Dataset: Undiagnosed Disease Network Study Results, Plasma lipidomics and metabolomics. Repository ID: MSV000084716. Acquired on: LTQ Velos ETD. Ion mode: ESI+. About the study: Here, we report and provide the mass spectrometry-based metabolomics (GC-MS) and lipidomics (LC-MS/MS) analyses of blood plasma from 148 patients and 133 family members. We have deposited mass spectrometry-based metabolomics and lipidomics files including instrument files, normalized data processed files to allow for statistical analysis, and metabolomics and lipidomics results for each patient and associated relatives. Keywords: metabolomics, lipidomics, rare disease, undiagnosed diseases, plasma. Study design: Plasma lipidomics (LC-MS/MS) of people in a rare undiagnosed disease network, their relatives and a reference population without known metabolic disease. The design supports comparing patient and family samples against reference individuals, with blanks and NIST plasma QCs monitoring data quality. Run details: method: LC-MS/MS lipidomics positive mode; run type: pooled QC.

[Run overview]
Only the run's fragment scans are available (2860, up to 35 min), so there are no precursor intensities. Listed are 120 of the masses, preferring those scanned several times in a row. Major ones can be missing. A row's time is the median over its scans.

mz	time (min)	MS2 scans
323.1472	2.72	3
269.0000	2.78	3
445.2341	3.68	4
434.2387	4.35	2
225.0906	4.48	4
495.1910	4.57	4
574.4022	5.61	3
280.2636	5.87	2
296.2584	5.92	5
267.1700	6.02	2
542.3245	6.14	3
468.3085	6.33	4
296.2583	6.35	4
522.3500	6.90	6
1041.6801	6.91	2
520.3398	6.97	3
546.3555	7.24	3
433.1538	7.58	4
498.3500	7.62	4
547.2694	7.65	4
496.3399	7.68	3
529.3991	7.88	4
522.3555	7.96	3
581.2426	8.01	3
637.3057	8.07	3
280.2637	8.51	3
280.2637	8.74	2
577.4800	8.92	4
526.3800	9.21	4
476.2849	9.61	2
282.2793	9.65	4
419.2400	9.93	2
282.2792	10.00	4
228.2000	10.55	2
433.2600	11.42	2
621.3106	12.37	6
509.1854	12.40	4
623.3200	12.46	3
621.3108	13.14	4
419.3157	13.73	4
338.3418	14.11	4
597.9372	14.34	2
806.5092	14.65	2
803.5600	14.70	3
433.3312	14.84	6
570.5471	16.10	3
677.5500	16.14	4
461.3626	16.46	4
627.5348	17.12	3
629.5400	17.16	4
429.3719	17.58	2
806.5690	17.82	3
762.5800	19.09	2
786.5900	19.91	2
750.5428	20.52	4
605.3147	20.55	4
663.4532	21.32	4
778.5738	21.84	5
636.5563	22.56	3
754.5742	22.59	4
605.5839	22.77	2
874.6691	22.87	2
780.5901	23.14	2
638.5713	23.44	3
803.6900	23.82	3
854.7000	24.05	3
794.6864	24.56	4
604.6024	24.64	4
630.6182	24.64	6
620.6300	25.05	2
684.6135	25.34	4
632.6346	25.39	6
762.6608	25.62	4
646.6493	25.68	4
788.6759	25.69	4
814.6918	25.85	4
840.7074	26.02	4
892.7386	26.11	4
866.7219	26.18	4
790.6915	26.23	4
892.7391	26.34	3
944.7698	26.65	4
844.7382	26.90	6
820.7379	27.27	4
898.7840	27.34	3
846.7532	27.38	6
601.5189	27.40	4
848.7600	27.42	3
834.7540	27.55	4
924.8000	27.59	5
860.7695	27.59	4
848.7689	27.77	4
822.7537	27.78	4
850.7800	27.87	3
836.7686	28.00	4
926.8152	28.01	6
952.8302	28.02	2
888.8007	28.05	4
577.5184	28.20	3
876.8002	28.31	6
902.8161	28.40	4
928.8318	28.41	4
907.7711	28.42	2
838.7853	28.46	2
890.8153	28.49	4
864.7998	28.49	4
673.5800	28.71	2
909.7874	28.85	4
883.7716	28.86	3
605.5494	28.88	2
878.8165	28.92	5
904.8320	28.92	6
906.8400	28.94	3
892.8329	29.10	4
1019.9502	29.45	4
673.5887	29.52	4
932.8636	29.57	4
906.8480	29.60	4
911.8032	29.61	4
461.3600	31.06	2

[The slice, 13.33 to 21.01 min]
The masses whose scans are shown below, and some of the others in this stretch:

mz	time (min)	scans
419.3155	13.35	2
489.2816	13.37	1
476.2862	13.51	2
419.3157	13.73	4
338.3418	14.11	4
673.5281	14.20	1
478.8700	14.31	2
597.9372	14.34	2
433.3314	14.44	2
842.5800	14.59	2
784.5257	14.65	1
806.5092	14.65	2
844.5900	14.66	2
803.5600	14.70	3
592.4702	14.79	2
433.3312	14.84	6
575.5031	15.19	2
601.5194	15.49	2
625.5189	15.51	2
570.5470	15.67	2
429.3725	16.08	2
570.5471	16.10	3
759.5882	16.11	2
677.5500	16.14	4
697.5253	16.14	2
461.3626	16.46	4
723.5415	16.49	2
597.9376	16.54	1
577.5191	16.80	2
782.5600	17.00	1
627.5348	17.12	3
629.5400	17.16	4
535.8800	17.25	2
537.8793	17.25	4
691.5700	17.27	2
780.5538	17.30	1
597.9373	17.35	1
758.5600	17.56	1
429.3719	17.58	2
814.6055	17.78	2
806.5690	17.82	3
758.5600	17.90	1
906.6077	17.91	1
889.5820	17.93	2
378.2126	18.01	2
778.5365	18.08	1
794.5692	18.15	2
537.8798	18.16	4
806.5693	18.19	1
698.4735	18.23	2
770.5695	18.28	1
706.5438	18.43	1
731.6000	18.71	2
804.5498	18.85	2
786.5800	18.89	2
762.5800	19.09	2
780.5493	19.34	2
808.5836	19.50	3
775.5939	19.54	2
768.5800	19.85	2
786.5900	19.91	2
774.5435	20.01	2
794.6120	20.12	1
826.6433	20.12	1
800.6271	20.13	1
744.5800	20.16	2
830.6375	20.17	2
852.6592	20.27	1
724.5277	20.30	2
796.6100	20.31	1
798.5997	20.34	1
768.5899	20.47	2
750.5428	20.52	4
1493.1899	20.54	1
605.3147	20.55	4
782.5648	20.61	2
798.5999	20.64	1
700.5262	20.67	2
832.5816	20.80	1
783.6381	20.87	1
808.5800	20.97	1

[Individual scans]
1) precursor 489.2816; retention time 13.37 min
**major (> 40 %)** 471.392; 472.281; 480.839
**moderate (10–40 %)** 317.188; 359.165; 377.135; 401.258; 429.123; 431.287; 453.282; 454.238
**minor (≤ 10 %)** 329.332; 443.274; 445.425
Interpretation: Tentative composition C26H42NaO7+.

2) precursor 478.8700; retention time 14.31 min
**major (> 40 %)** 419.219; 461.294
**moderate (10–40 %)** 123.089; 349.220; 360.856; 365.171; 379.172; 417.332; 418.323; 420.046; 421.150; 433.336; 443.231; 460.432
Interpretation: Reads as inorganic or metal-containing ion. This scan alone may not settle the call. Estimated probability 0.78.

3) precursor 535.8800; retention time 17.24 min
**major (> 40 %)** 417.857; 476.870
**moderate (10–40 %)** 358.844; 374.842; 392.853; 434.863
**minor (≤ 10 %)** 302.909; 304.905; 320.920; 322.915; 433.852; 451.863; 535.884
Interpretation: Reads as inorganic or metal-containing ion. Estimated probability 0.80.

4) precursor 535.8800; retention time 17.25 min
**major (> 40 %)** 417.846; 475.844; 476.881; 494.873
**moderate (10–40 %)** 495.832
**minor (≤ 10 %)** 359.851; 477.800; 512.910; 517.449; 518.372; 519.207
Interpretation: Reads as inorganic or metal-containing ion. This scan alone may not settle the call. Estimated probability 0.78.

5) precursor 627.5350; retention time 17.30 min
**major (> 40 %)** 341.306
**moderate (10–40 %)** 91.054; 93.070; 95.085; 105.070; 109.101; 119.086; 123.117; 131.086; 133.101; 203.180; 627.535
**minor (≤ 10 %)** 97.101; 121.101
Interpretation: Tentative composition C41H71O4+.
Assigned peaks: 91.054 C7H7+ | 93.070 C7H9+ | 95.085 C7H11+ | 97.101 C7H13+ | 105.070 C8H9+ | 109.101 C8H13+ | 119.086 C9H11+ | 121.101 C9H13+ | 123.117 C9H15+ | 131.086 C10H11+ | 133.101 C10H13+ | 203.180 C15H23+ | 341.306 C21H41O3+ | 627.535 C41H71O4+ precursor

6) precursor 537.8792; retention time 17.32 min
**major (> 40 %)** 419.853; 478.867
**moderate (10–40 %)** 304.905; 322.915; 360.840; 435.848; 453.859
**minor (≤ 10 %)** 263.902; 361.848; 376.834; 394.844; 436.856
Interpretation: Reads as inorganic or metal-containing ion. Estimated probability 0.80.

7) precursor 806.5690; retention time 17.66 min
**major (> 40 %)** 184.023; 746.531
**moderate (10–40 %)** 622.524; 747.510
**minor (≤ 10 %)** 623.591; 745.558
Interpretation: Tentative composition C46H81NO8P+. This scan alone may not settle the call.

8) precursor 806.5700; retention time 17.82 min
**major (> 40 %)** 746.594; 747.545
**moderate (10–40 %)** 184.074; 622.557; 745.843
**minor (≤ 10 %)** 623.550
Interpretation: Tentative composition C46H81NO8P+.

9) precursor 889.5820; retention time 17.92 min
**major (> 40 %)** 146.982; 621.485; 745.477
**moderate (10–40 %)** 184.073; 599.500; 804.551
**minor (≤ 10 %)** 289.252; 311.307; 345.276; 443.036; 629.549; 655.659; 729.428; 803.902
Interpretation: Probably PI 38:3, C47H85O13P, as [M+H]+. This scan alone may not settle the call. Estimated probability 0.75.
Assigned peaks: 289.252 C20H33O+ | 621.485 C34H70O7P+ | 629.549 C41H73O4+ | 804.551 C43H81O11P+•

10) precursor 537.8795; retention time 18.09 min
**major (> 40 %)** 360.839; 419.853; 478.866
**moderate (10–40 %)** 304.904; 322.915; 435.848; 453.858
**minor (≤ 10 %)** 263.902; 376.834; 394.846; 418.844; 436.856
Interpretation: Reads as inorganic or metal-containing ion. Estimated probability 0.80.

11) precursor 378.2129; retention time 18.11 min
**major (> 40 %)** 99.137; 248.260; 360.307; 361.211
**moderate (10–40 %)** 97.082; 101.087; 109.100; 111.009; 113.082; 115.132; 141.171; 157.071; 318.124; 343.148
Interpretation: Small ions: 113.082 C4H9N4+. No formula scored well. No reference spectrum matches.

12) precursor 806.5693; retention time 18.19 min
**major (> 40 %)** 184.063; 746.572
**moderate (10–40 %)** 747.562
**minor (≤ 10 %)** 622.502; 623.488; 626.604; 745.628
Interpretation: Tentative composition C46H81NO8P+.

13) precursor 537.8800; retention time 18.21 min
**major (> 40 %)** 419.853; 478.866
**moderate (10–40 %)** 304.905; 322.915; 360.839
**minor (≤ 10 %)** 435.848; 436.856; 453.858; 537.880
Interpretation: Reads as inorganic or metal-containing ion. Estimated probability 0.80.

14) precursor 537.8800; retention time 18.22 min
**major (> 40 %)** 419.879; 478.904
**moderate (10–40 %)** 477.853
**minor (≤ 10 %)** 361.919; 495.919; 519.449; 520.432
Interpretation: Reads as inorganic or metal-containing ion. This scan alone may not settle the call. Estimated probability 0.78.

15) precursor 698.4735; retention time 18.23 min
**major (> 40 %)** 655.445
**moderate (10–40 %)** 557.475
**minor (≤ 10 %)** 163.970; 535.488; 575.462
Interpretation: Ion formula C36H70NNaO8P+; adduct and structure open. This scan alone may not settle the call. Some main peaks are unassigned, so the spectrum may be mixed.

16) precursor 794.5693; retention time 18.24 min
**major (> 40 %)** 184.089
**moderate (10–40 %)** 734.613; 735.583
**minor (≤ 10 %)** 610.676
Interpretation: Tentative composition C45H81NO8P+.

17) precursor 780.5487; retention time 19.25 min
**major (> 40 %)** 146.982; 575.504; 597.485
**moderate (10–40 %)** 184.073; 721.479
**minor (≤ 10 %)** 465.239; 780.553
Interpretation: Ion C42H80NNaO8P+, likely [M+Na]+ of C42H80NO8P; structure open. Estimated probability 0.83. Class: Glycerophospholipids.
Assigned peaks: 146.982 C2H5NaO4P+ | 465.239 C23H39NaO6P+ | 721.479 C39H71NaO8P+ loss of C3H9N | 780.553 C42H80NNaO8P+ precursor

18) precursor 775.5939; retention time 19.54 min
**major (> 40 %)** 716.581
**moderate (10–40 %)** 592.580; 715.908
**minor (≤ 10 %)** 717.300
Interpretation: Probably PC 34:2, C42H80NO8P, as [M+NH4]+. This scan alone may not settle the call. Estimated probability 0.73.

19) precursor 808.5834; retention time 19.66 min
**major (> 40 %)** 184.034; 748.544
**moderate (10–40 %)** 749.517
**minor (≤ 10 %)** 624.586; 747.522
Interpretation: Tentative composition C46H83NO8P+.

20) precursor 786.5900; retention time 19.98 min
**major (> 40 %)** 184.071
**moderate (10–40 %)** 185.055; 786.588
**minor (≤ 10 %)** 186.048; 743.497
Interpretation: Tentative composition C44H83NO8P+. What was isolated is the M+2 isotope of that ion.

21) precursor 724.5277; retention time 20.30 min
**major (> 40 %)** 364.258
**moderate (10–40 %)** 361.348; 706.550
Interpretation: Ion formula C41H75NO7P+; adduct and structure open. This scan alone may not settle the call.

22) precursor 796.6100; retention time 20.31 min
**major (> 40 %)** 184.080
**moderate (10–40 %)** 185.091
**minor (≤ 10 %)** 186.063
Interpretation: Tentative composition C46H85NO7P+. What was isolated is the M+2 isotope of that ion.

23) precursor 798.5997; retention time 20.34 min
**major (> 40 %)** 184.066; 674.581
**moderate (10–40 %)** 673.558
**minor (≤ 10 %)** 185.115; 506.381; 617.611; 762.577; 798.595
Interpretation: Tentative composition C45H85NO8P+. This scan alone may not settle the call.

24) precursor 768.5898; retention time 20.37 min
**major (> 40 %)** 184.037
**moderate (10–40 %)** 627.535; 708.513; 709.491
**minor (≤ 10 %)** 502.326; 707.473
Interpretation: Ion C44H83NO7P+, likely [M+H]+ of C44H82NO7P; structure open. Estimated probability 0.85. Class: Glycerophospholipids.
Assigned peaks: 184.037 C4H11NO5P+ | 627.535 C41H71O4+

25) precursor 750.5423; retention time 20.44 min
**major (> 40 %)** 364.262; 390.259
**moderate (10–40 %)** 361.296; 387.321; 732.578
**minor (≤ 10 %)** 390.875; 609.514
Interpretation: Tentative composition C43H77NO7P+. This scan alone may not settle the call.

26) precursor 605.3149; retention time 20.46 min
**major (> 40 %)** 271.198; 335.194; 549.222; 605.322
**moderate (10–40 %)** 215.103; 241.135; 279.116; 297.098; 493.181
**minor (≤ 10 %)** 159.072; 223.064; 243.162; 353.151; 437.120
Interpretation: Ion formula C33H51O6P2+; adduct and structure open. This scan alone may not settle the call.

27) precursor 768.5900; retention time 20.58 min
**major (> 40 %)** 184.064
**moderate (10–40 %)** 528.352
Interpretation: Tentative composition C44H83NO7P+.

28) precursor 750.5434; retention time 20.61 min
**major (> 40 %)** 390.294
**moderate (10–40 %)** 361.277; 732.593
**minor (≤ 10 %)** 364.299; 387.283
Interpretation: Tentative composition C43H77NO7P+.

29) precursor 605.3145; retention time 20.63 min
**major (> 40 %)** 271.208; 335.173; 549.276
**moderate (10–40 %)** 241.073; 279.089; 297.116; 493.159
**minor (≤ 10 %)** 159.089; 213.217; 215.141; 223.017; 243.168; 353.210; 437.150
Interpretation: Ion formula C33H51O6P2+; adduct and structure open. This scan alone may not settle the call.

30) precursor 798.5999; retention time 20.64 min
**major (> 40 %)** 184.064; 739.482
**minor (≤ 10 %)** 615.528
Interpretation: Tentative composition C45H85NO8P+. This scan alone may not settle the call. Some main peaks are unassigned, so the spectrum may be mixed.

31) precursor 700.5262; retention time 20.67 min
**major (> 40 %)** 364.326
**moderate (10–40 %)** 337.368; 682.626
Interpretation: Ion formula C39H75NO7P+; adduct and structure open. This scan alone may not settle the call. Estimated probability 0.97.

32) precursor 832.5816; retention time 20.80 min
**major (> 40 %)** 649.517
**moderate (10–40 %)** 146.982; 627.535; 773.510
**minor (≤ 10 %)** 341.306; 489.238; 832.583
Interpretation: A weak lead: PC 38:4, C46H84NO8P, [M+Na]+. Estimated probability 0.50.
Assigned peaks: 146.982 C2H5NaO4P+ | 341.306 C21H41O3+ | 489.238 C25H39NaO6P+ | 773.510 C43H75NaO8P+ loss of C3H9N | 832.583 C46H84NNaO8P+ precursor

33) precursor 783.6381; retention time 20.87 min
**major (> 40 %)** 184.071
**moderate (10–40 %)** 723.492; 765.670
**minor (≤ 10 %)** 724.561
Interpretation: Tentative composition C45H88N2O6P+.

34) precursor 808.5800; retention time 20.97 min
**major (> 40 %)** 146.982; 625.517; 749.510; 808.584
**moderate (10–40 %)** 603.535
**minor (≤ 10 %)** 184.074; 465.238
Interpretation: Tentative composition C44H84NNaO8P+. Estimated probability 0.64.
Assigned peaks: 146.982 C2H5NaO4P+ | 749.510 C41H75NaO8P+ loss of C3H9N | 808.584 C44H84NNaO8P+ precursor

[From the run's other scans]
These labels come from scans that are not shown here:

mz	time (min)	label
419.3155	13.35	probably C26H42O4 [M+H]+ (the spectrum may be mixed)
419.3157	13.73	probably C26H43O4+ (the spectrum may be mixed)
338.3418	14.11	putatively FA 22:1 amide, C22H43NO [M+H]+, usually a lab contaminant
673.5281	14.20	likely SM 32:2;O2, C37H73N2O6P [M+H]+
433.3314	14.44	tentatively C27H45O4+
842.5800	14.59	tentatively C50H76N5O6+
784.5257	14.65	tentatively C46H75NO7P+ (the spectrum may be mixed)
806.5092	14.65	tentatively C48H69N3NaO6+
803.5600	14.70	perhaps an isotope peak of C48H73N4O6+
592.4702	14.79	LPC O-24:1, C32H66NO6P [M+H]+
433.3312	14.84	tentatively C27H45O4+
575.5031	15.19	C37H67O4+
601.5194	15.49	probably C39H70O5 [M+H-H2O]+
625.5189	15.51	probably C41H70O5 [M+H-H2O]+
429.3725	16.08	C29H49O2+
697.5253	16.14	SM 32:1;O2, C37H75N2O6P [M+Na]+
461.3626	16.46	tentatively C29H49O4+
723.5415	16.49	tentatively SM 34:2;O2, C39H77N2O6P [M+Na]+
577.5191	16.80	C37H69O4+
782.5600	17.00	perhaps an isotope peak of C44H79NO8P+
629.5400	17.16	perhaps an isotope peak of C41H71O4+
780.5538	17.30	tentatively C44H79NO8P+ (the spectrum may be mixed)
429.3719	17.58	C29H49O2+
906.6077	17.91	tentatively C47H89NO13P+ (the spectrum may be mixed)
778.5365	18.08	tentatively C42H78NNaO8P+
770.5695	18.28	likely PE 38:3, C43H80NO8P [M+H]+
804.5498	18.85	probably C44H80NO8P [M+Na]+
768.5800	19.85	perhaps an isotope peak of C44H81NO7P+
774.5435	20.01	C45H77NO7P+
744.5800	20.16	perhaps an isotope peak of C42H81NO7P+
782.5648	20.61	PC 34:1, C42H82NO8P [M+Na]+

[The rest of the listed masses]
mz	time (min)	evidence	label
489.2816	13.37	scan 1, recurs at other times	tentatively C26H42NaO7+ (perhaps background, or a peak's tail)
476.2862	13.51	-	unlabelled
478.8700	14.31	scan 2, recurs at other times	probably an inorganic or metal-containing ion (perhaps background, or a peak's tail)
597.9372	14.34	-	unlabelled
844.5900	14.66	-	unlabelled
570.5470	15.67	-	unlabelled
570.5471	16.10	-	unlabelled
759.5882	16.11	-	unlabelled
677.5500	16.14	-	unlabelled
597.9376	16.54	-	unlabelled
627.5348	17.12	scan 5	tentatively C41H71O4+
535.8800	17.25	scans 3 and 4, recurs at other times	probably an inorganic or metal-containing ion (perhaps background, or a peak's tail)
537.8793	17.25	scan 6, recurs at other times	probably an inorganic or metal-containing ion (perhaps background, or a peak's tail)
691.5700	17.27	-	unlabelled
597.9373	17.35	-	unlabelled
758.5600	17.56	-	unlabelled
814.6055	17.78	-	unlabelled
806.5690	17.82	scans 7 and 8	tentatively C46H81NO8P+
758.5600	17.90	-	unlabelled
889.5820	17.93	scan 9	likely PI 38:3, C47H85O13P [M+H]+
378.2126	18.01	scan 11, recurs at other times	unlabelled (perhaps background, or a peak's tail)
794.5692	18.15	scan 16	tentatively C45H81NO8P+
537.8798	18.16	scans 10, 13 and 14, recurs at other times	probably an inorganic or metal-containing ion (perhaps background, or a peak's tail)
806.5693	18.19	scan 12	tentatively C46H81NO8P+
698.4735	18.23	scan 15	probably C36H70NNaO8P+ (the spectrum may be mixed)
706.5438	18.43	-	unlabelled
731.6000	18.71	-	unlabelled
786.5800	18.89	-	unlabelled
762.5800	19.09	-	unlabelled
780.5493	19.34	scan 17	probably C42H80NO8P [M+Na]+
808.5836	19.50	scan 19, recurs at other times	tentatively C46H83NO8P+ (perhaps background, or a peak's tail)
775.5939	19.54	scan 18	likely PC 34:2, C42H80NO8P [M+NH4]+
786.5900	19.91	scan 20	perhaps an isotope peak of C44H83NO8P+
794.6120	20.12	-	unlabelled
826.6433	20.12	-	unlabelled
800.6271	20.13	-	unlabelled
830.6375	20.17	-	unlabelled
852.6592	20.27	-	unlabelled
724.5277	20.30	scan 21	probably C41H75NO7P+
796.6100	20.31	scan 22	perhaps an isotope peak of C46H85NO7P+
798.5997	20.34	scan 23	tentatively C45H85NO8P+
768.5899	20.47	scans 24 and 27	probably C44H82NO7P [M+H]+
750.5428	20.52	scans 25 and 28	tentatively C43H77NO7P+
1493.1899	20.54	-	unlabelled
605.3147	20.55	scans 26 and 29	probably C33H51O6P2+
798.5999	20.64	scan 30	tentatively C45H85NO8P+ (the spectrum may be mixed)
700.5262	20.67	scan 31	probably C39H75NO7P+
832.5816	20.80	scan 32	tentatively PC 38:4, C46H84NO8P [M+Na]+
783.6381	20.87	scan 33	tentatively C45H88N2O6P+
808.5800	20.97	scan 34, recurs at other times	tentatively C44H84NNaO8P+ (perhaps background, or a peak's tail)